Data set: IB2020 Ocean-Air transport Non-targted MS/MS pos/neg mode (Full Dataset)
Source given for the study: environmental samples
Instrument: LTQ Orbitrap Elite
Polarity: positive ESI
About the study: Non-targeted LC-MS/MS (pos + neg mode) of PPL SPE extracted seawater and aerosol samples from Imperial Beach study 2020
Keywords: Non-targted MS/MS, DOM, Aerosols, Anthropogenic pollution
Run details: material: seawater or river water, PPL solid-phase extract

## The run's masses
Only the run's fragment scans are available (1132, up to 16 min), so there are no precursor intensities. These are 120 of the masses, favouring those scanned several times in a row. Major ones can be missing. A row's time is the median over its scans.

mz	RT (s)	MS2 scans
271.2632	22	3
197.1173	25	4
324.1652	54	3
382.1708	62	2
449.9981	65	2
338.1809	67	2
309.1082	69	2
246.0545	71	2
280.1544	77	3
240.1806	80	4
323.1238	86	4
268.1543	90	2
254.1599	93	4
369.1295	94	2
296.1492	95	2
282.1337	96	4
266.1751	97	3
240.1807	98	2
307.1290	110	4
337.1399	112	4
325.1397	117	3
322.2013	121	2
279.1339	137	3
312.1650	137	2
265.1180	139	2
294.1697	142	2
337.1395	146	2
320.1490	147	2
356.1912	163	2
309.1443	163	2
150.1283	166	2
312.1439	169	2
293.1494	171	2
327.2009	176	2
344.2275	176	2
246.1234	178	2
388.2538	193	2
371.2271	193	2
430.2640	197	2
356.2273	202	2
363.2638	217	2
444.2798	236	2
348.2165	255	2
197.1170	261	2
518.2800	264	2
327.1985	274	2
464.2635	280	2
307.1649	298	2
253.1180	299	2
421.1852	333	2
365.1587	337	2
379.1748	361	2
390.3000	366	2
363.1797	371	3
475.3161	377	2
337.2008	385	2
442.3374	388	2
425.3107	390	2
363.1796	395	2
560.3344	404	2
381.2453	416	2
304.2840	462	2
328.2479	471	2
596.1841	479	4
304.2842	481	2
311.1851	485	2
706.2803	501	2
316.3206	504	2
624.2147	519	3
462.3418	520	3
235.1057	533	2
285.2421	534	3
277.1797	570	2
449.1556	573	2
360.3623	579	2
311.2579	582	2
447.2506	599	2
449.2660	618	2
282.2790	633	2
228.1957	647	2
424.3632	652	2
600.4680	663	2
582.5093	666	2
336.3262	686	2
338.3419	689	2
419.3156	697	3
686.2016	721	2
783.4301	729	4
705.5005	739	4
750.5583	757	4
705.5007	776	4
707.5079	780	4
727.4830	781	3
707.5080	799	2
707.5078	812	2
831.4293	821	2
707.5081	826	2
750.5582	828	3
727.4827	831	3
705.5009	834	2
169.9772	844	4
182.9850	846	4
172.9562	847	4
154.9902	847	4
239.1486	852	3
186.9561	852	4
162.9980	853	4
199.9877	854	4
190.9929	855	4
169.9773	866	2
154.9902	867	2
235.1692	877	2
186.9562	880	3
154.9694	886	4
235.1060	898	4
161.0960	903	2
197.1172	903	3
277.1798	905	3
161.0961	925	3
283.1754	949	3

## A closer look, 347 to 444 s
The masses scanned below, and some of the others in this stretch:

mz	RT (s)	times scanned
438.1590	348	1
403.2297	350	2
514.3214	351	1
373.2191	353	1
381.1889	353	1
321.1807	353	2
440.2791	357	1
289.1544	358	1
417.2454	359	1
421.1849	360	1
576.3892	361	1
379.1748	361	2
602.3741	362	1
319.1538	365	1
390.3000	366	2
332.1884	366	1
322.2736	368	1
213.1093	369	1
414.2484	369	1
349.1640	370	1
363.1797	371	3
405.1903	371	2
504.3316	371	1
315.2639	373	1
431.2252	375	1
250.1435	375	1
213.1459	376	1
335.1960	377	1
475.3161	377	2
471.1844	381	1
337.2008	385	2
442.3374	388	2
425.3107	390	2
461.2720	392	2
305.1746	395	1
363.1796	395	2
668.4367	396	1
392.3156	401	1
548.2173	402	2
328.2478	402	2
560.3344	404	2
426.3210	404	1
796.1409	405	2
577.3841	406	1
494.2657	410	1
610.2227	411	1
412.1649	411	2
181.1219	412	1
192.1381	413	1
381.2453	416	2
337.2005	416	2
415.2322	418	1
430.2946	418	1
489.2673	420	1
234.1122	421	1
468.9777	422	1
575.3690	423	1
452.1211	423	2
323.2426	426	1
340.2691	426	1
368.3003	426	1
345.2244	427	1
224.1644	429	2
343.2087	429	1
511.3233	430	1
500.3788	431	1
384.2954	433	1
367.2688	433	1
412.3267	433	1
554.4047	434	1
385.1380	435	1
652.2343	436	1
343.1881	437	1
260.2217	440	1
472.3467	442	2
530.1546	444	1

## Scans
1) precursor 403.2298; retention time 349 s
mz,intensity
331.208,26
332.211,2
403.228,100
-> Ion C18H36NaO8+, likely [M+Na]+ of C18H36O8; structure open. Class: Carboxylic acids and derivatives.
Possible structures for C18H36O8 [M+Na]+ (probability):
- CCC(C)COCCOCCOCCOCCOCCOCCC(=O)O (0.27)
- CCCCCOCCOCCOCCOCCOCCOCCC(=O)O (0.22)
- CC(O)COC(C)COC(C)COC(C)COC(C)COCCC(=O)O (0.05)
- not listed (0.46)
Assigned peaks:
- m/z 331.208 C15H32NaO6+ loss of C3H4O2
- m/z 403.228 C18H36NaO8+ (precursor)

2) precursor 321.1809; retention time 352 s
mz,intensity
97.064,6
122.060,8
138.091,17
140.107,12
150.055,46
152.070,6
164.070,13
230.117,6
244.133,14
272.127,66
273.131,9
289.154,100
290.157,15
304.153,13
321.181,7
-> Ion C17H25N2O4+, likely [M+H]+ of C17H24N2O4; structure open.
Assigned peaks:
- m/z 97.064 C6H9O+
- m/z 122.060 C7H8NO+ loss of C10H17NO3
- m/z 138.091 C8H12NO+ loss of C9H13NO3
- m/z 140.107 C8H14NO+ loss of C9H11NO3
- m/z 150.055 C8H8NO2+ loss of C9H17NO2
- m/z 152.070 C8H10NO2+ loss of C9H15NO2
- m/z 164.070 C9H10NO2+ loss of C8H15NO2
- m/z 230.117 C14H16NO2+ loss of C3H9NO2
- m/z 244.133 C15H18NO2+ loss of C2H7NO2
- m/z 272.127 C16H18NO3+
- m/z 289.154 C16H21N2O3+ loss of CH4O
- m/z 304.153 C17H22NO4+ loss of NH3
- m/z 321.181 C17H25N2O4+ (precursor)

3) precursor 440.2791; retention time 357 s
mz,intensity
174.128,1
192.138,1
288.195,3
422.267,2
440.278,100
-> The ion is C27H38NO4+.
Possible structures for C27H37NO4 [M+H]+ (probability):
- CC1CCC=C2CC3OC(=O)C(CN4CCC(O)(Cc5ccccc5)CC4)C3C(O)C21C (0.12)
- CC12CCCC3(CO3)C1CC1C(C2)OC(=O)C1CN1CCC(O)(Cc2ccccc2)CC1 (0.08)
- CC1CCCC2(C)CC3OC(=O)C(CN4CCC(O)(Cc5ccccc5)CC4)C3C3OC132 (0.05)
- not listed (0.75)
Assigned peaks:
- m/z 192.138 C12H18NO+
- m/z 288.195 C18H26NO2+ loss of C9H12O2
- m/z 422.267 C27H36NO3+ loss of H2O
- m/z 440.278 C27H38NO4+ (precursor)

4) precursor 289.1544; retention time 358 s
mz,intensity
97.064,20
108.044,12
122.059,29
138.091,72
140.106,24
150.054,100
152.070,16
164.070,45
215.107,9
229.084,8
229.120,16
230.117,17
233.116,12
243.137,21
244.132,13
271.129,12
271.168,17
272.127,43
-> The ion is C16H21N2O3+.
Assigned peaks:
- m/z 97.064 C6H9O+ loss of C10H12N2O2
- m/z 108.044 C6H6NO+ loss of C10H15NO2
- m/z 122.059 C7H8NO+ loss of C9H13NO2
- m/z 138.091 C8H12NO+ loss of C8H9NO2
- m/z 140.106 C8H14NO+ loss of C8H7NO2
- m/z 150.054 C8H8NO2+ loss of C8H13NO
- m/z 152.070 C8H10NO2+ loss of C8H11NO
- m/z 164.070 C9H10NO2+ loss of C7H11NO
- m/z 229.084 C14H13O3+ loss of C2H8N2
- m/z 229.120 C15H17O2+ loss of CH4N2O
- m/z 230.117 C14H16NO2+ loss of C2H5NO
- m/z 233.116 C14H17O3+ loss of C2H4N2
- m/z 244.132 C15H18NO2+ loss of CH3NO
- m/z 272.127 C16H18NO3+ loss of NH3

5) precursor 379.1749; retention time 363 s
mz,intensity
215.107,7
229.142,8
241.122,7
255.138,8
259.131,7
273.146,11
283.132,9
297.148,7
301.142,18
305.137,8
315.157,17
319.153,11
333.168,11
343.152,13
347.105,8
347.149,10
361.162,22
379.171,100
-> Ion C20H27O7+, likely [M+H]+ of C20H26O7; structure open.
Assigned peaks:
- m/z 229.142 C12H21O4+ loss of C8H6O3
- m/z 241.122 C16H17O2+ loss of C4H10O5
- m/z 255.138 C17H19O2+ loss of C3H8O5
- m/z 259.131 C16H19O3+ loss of C4H8O4
- m/z 283.132 C18H19O3+
- m/z 297.148 C19H21O3+
- m/z 301.142 C18H21O4+ loss of C2H6O3
- m/z 305.137 C17H21O5+ loss of C3H6O2
- m/z 315.157 C19H23O4+ loss of CH2O2 + H2O
- m/z 319.153 C18H23O5+ loss of C2H4O2
- m/z 333.168 C19H25O5+ loss of CH2O2
- m/z 343.152 C20H23O5+ loss of 2 H2O
- m/z 361.162 C20H25O6+ loss of H2O
- m/z 379.171 C20H27O7+ (precursor)

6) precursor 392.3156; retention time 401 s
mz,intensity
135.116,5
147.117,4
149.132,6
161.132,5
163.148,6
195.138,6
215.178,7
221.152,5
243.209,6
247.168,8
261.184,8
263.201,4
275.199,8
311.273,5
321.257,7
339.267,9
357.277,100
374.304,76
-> Ion C24H42NO3+, likely [M+H]+ of C24H41NO3; structure open. Class: Steroids and steroid derivatives.
Possible structures for C24H41NO3 [M+H]+ (probability):
- CC(CCC(=O)O)C1CCC2C3CCC4CC(N)CCC4(C)C3CC(O)C12C (0.18)
- CC(CCC(=O)O)C1CCC2C3C(O)CC4CC(N)CCC4(C)C3CCC12C (0.11)
- CC(CCC(=O)O)C1C(N)CC2C3CCC4CCCCC4(C)C3CC(O)C21C (0.04)
- CC(CCC(=O)O)C1CCC2C3CCC4CC(O)CCC4(C)C3CC(N)C12C (0.03)
- not listed (0.64)
Assigned peaks:
- m/z 135.116 C10H15+
- m/z 147.117 C11H15+
- m/z 149.132 C11H17+
- m/z 161.132 C12H17+
- m/z 163.148 C12H19+
- m/z 195.138 C12H19O2+ loss of C12H23NO
- m/z 215.178 C16H23+ loss of C8H19NO3
- m/z 221.152 C14H21O2+ loss of C10H21NO
- m/z 243.209 C18H27+ loss of C6H15NO3
- m/z 247.168 C16H23O2+ loss of C8H19NO
- m/z 261.184 C17H25O2+ loss of C7H17NO
- m/z 275.199 C18H27O2+ loss of C6H15NO
- m/z 311.273 C23H35+
- m/z 321.257 C24H33+
- m/z 339.267 C24H35O+ loss of 2 H2O + NH3
- m/z 357.277 C24H37O2+ loss of H2O + NH3
- m/z 374.304 C24H40NO2+ loss of H2O

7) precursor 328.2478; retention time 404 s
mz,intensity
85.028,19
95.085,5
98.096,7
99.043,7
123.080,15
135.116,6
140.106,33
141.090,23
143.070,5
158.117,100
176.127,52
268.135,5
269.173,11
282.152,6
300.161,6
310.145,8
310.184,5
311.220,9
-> The ion is C18H34NO4+.
Assigned peaks:
- m/z 85.028 C4H5O2+
- m/z 95.085 C7H11+
- m/z 98.096 C6H12N+
- m/z 99.043 C5H7O2+
- m/z 123.080 C8H11O+
- m/z 135.116 C10H15+ loss of C8H19NO4
- m/z 140.106 C8H14NO+ loss of C10H20O3
- m/z 141.090 C8H13O2+ loss of C10H21NO2
- m/z 143.070 C7H11O3+ loss of C11H23NO
- m/z 158.117 C8H16NO2+ loss of C10H18O2
- m/z 176.127 C8H18NO3+ loss of C10H16O
- m/z 269.173 C15H25O4+ loss of C3H9N
- m/z 311.220 C18H31O4+ loss of NH3

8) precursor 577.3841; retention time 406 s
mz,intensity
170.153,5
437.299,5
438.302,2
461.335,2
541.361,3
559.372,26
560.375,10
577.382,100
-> Ion formula probably C32H53N2O7+.
Assigned peaks:
- m/z 170.153 C10H20NO+
- m/z 437.299 C24H41N2O5+ loss of C8H12O2
- m/z 461.335 C27H45N2O4+ loss of C5H8O3
- m/z 541.361 C32H49N2O5+ loss of 2 H2O
- m/z 559.372 C32H51N2O6+ loss of H2O
- m/z 577.382 C32H53N2O7+ (precursor)

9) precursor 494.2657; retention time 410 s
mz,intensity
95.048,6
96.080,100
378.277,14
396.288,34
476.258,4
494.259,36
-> Neutral losses: H3PO4 to 396.288. By mass alone: 96.080 C6H10N+, 95.048 C6H7O+. Formula: undetermined. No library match.

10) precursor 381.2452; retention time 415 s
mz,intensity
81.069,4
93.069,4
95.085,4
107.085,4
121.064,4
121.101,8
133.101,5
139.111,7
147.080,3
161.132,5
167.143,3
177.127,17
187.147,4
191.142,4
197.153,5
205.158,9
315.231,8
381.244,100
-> Candidate ion formulas, none certain: C22H37O3S+ 0.75. If C22H37O3S+: fragments: 315.231 C21H31O2+, 205.158 C14H21O+, 197.153 C12H21O2+, 191.142 C13H19O+, 187.147 C14H19+, 177.127 C12H17O+, 167.143 C11H19O+, 161.132 C12H17+, 147.080 C10H11O+, 139.111 C9H15O+, 133.101 C10H13+, 121.101 C9H13+, 121.064 C8H9O+, 107.085 C8H11+, 95.085 C7H11+, 93.069 C7H9+, 81.069 C6H9+. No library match.

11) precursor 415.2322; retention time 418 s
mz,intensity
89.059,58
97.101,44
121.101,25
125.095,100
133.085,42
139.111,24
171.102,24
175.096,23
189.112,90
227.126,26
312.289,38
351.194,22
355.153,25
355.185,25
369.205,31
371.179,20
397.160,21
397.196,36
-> Ion formula probably C21H35O8+.
Assigned peaks:
- m/z 89.059 C4H9O2+
- m/z 97.101 C7H13+
- m/z 121.101 C9H13+
- m/z 125.095 C8H13O+
- m/z 133.085 C6H13O3+
- m/z 139.111 C9H15O+
- m/z 171.102 C9H15O3+
- m/z 175.096 C8H15O4+
- m/z 189.112 C9H17O4+

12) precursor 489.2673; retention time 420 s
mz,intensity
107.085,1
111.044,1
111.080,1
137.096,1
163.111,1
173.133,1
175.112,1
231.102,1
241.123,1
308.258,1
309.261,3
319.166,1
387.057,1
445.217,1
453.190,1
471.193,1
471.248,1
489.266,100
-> Ion formula probably C22H42NaO10+. This ion alone may not settle the call.

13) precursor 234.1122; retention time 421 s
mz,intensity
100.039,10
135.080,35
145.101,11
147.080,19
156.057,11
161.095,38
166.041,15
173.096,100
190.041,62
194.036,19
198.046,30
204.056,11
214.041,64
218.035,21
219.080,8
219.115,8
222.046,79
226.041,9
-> The ion is C13H16NO3+.

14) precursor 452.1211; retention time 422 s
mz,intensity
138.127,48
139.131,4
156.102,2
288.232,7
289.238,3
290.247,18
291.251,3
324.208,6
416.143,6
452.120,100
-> Neutral losses: HCl to 416.143. By mass alone: 138.127 C9H16N+. Formula: undetermined. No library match.

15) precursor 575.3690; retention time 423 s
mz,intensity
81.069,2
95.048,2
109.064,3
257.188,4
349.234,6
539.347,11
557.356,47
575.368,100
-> Ion formula probably C32H51N2O7+. A better scan would help confirm this.
Assigned peaks:
- m/z 81.069 C6H9+
- m/z 95.048 C6H7O+
- m/z 109.064 C7H9O+
- m/z 539.347 C32H47N2O5+ loss of 2 H2O
- m/z 557.356 C32H49N2O6+ loss of H2O
- m/z 575.368 C32H51N2O7+ (precursor)

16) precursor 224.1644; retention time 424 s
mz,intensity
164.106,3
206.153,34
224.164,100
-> Ion C13H22NO2+, likely [M+H]+ of C13H21NO2; structure open.
Assigned peaks:
- m/z 164.106 C10H14NO+ loss of C3H8O
- m/z 206.153 C13H20NO+ loss of H2O
- m/z 224.164 C13H22NO2+ (precursor)

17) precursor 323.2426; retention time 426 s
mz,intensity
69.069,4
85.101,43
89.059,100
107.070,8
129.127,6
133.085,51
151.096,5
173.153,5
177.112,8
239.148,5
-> Ion C16H35O6+, likely [M+H]+ of C16H34O6; structure open. Class: Organooxygen compounds.
Possible structures for C16H34O6 [M+H]+ (probability):
- 2-[2-[2-[2-(2-hexoxyethoxy)ethoxy]ethoxy]ethoxy]ethanol, CCCCCCOCCOCCOCCOCCOCCO (0.49)
- CC(C)CCCOCCOCCOCCOCCOCCO (0.13)
- CCC(C)CCOCCOCCOCCOCCOCCO (0.10)
- not listed (0.28)
Assigned peaks:
- m/z 69.069 C5H9+
- m/z 85.101 C6H13+
- m/z 89.059 C4H9O2+
- m/z 107.070 C4H11O3+
- m/z 129.127 C8H17O+ loss of C8H18O5
- m/z 133.085 C6H13O3+ loss of C10H22O3
- m/z 151.096 C6H15O4+ loss of C10H20O2
- m/z 173.153 C10H21O2+ loss of C6H14O4
- m/z 177.112 C8H17O4+ loss of C8H18O2
- m/z 239.148 C10H23O6+ loss of C6H12

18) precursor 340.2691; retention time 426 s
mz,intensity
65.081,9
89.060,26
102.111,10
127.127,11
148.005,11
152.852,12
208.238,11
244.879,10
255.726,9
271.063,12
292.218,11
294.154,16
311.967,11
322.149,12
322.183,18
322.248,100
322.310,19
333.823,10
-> The ion is C16H38NO6+. A better scan would help confirm this.

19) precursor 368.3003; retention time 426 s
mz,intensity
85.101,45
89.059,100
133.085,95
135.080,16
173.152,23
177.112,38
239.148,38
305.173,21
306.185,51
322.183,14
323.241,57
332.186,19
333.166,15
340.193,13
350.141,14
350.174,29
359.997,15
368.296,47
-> Tentatively 3,6,9,12,15-Pentaoxatricosan-1-ol, CCCCCCCCOCCOCCOCCOCCOCCO or a related isomer (C18H38O6, [M+NH4]+). Class: Organooxygen compounds.
Possible structures for C18H38O6 [M+NH4]+ (probability):
- 3,6,9,12,15-Pentaoxatricosan-1-ol, CCCCCCCCOCCOCCOCCOCCOCCO (0.39)
- CCCCCCOCCOCCOCCOCCOCCOCC (0.10)
- CCCCC(C)CCOCCOCCOCCOCCOCCO (0.03)
- not listed (0.48)
Assigned peaks:
- m/z 85.101 C6H13+
- m/z 89.059 C4H9O2+
- m/z 133.085 C6H13O3+
- m/z 135.080 C9H11O+
- m/z 173.152 C10H21O2+
- m/z 177.112 C8H17O4+
- m/z 239.148 C10H23O6+ loss of C8H19N
- m/z 323.241 C16H35O6+ loss of C2H7N
- m/z 368.296 C18H42NO6+ (precursor)

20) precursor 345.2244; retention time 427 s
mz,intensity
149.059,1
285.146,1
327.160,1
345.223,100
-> Appears at about the same time as scan 17, and the two masses fit one molecule, C16H34O6, as [M+H]+ there and [M+Na]+ here. The ion is then C16H34NaO6+.

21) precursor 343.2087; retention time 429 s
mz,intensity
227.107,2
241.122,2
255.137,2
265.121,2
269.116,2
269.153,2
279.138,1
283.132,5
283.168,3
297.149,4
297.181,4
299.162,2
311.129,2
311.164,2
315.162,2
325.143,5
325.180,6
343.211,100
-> Reads as calcium adduct ion (CaC16H35N2OS+).

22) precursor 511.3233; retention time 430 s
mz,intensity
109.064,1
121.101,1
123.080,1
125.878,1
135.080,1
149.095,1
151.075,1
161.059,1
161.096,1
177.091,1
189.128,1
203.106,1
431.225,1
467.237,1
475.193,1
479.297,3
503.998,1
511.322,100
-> Ion formula probably C26H48NaO8+.

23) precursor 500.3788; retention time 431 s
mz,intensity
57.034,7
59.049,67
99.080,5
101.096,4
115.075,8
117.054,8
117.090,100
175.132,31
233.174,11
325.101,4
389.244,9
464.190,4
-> [M+NH4]+ of C24H50O9, probably PPG (8), CC(O)COC(C)COC(C)COC(C)COC(C)COC(C)COC(C)COC(C)CO. Class: Organooxygen compounds.
Possible structures for C24H50O9 [M+NH4]+ (probability):
- PPG (8), CC(O)COC(C)COC(C)COC(C)COC(C)COC(C)COC(C)COC(C)CO (0.70)
- CC(O)COC(C)COC(C)COC(C)COCC(C)OCC(C)OCC(C)OCC(C)O (0.06)
- not listed (0.24)
Assigned peaks:
- m/z 57.034 C3H5O+
- m/z 59.049 C3H7O+
- m/z 99.080 C6H11O+
- m/z 101.096 C6H13O+
- m/z 115.075 C6H11O2+
- m/z 117.054 C5H9O3+
- m/z 117.090 C6H13O2+
- m/z 175.132 C9H19O3+
- m/z 233.174 C12H25O4+

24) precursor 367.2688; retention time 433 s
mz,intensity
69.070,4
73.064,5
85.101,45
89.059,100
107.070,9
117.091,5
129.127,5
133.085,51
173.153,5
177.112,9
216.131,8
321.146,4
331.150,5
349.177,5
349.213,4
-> Ion C18H39O7+, likely [M+H]+ of C18H38O7; structure open. Class: Organooxygen compounds.
Possible structures for C18H38O7 [M+H]+ (probability):
- CCC(C)CCOCCOCCOCCOCCOCCOCCO (0.09)
- CCCCCCOCCOCCOCCOCCOCCOCCO (0.08)
- not listed (0.83)
Assigned peaks:
- m/z 69.070 C5H9+
- m/z 73.064 C4H9O+
- m/z 85.101 C6H13+
- m/z 89.059 C4H9O2+
- m/z 107.070 C4H11O3+
- m/z 117.091 C6H13O2+
- m/z 129.127 C8H17O+
- m/z 133.085 C6H13O3+
- m/z 173.153 C10H21O2+ loss of C8H18O5
- m/z 177.112 C8H17O4+ loss of C10H22O3

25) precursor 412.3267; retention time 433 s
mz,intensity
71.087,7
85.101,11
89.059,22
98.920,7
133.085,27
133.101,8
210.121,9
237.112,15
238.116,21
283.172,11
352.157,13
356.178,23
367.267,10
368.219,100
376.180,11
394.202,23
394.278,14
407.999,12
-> Ion formula probably C20H46NO7+.

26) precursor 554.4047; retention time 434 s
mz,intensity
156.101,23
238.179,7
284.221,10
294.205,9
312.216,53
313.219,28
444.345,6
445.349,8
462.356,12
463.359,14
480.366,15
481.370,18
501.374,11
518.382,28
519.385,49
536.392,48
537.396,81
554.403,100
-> Ion C31H56NO7+, likely [M+H]+ of C31H55NO7; structure open.

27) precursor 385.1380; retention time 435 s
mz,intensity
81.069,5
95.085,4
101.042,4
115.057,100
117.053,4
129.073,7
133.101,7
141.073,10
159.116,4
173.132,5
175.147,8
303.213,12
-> By mass alone: 173.132 C13H17+, 133.101 C10H13+. Candidate ion formulas, none certain: C23H26ClOS+ 0.11. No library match.

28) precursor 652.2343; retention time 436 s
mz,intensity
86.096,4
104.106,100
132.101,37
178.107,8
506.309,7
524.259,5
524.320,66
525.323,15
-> By mass alone: 132.101 C6H14NO2+, 104.106 C5H14NO+. Commonly read as 104.106 (choline), though other structures fit. Formula: undetermined. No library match.

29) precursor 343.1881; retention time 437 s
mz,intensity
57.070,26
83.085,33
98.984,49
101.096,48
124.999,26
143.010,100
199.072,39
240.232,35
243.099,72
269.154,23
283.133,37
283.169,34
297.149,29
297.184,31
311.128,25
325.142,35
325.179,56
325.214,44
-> [M+H]+ of C14H31O7P; best candidate, uncertain: bis(2-butoxyethyl) 2-hydroxyethyl phosphate, CCCCOCCOP(=O)(OCCO)OCCOCCCC.

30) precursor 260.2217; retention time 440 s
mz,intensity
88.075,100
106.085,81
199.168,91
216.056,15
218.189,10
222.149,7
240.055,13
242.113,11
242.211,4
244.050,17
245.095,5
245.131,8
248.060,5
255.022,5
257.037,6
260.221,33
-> [M+H]+ of C14H29NO3, probably N,N-bis(2-hydroxyethyl)decanamide, CCCCCCCCCC(=O)N(CCO)CCO. Class: Fatty Acyls. A better scan would help confirm this.
Possible structures for C14H29NO3 [M+H]+ (probability):
- N,N-bis(2-hydroxyethyl)decanamide, CCCCCCCCCC(=O)N(CCO)CCO (0.73)
- not listed (0.27)
Assigned peaks:
- m/z 88.075 C4H10NO+ loss of C10H20O2
- m/z 106.085 C4H12NO2+ (piece *N(CCO)CCO)
- m/z 199.168 C12H23O2+ loss of C2H7NO
- m/z 242.211 C14H28NO2+ loss of H2O
- m/z 260.221 C14H30NO3+ (precursor)

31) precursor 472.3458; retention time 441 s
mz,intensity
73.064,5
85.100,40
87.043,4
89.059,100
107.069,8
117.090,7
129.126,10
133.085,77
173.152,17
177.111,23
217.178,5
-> [M+NH4]+ of C22H46O9; best candidate, uncertain: CCCCCCOCCOCCOCCOCCOCCOCCOCCOCCO. Class: Organooxygen compounds.
Possible structures for C22H46O9 [M+NH4]+ (probability):
- CCCCCCOCCOCCOCCOCCOCCOCCOCCOCCO (0.59)
- CCC(C)CCOCCOCCOCCOCCOCCOCCOCCOCCO (0.08)
- not listed (0.33)
Assigned peaks:
- m/z 73.064 C4H9O+
- m/z 85.100 C6H13+
- m/z 87.043 C4H7O2+
- m/z 89.059 C4H9O2+
- m/z 107.069 C4H11O3+
- m/z 117.090 C6H13O2+
- m/z 129.126 C8H17O+
- m/z 133.085 C6H13O3+
- m/z 173.152 C10H21O2+
- m/z 177.111 C8H17O4+

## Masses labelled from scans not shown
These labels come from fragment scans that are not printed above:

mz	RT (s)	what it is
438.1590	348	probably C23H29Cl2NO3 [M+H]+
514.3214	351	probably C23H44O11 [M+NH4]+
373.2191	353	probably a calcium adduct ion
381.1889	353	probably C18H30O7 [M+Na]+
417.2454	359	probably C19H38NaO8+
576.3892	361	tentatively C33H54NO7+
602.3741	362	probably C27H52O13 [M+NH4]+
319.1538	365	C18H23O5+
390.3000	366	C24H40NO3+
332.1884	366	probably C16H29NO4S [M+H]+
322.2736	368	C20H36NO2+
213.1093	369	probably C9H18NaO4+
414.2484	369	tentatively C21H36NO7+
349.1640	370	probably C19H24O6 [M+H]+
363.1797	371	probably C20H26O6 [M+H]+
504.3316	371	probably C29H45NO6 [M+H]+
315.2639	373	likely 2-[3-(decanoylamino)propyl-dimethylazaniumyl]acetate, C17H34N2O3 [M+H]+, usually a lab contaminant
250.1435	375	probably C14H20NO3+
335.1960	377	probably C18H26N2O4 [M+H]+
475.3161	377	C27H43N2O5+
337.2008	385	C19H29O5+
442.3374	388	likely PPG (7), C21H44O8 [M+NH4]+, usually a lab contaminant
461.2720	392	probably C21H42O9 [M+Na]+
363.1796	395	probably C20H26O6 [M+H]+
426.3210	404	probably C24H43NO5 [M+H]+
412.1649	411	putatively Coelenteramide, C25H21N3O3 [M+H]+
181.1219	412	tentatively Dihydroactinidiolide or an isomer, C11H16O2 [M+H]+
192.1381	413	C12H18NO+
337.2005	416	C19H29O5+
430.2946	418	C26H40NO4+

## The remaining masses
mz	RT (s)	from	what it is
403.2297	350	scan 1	probably C18H36O8 [M+Na]+
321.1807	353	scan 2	probably C17H24N2O4 [M+H]+
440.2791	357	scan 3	C27H38NO4+
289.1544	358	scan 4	C16H21N2O3+
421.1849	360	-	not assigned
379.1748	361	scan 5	probably C20H26O7 [M+H]+
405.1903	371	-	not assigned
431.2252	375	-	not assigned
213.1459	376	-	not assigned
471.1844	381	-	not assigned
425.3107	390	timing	probably [M+H]+ of the molecule that gives 442.3374 (likely PPG (7)), usually a lab contaminant
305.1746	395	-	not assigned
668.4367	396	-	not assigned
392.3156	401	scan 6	probably C24H41NO3 [M+H]+
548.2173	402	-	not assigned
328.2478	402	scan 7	C18H34NO4+
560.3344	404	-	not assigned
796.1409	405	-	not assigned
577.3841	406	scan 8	tentatively C32H53N2O7+
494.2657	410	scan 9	not assigned
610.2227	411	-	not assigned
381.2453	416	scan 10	not assigned
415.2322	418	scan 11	tentatively C21H35O8+
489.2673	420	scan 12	tentatively C22H42NaO10+
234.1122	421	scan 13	probably C13H16NO3+
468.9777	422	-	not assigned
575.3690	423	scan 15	tentatively C32H51N2O7+
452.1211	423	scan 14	not assigned
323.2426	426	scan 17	probably C16H34O6 [M+H]+
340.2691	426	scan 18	probably C16H38NO6+
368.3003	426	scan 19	tentatively 3,6,9,12,15-Pentaoxatricosan-1-ol or an isomer, C18H38O6 [M+NH4]+, usually a lab contaminant
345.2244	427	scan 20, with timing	probably [M+Na]+ of the molecule that gives 323.2426 (C16H34O6)
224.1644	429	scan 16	probably C13H21NO2 [M+H]+
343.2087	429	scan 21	probably a calcium adduct ion
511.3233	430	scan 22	tentatively C26H48NaO8+
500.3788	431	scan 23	likely PPG (8), C24H50O9 [M+NH4]+, usually a lab contaminant
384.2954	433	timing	probably [M+NH4]+ of the molecule that gives 367.2688 (C18H38O7)
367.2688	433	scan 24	probably C18H38O7 [M+H]+
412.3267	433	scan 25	tentatively C20H46NO7+
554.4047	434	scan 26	probably C31H55NO7 [M+H]+
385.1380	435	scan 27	not assigned
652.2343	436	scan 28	not assigned
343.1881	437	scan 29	tentatively bis(2-butoxyethyl) 2-hydroxyethyl phosphate, C14H31O7P [M+H]+, usually a lab contaminant
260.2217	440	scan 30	likely N,N-bis(2-hydroxyethyl)decanamide, C14H29NO3 [M+H]+, usually a lab contaminant
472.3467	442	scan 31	tentatively CCCCCCOCCOCCOCCOCCOCCOCCOCCOCCO, C22H46O9 [M+NH4]+, usually a lab contaminant
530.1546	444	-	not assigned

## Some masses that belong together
- At 388 s, 2 masses probably come from one molecule, likely PPG (7) (C21H44O8), usually a lab contaminant: 442.3374 [M+NH4]+ and 425.3107 [M+H]+.
- At 426 s, 2 masses probably come from one molecule, C16H34O6: 323.2426 [M+H]+ and 345.2244 [M+Na]+.
- At 433 s, 2 masses probably come from one molecule, C18H38O7: 367.2688 [M+H]+ and 384.2954 [M+NH4]+.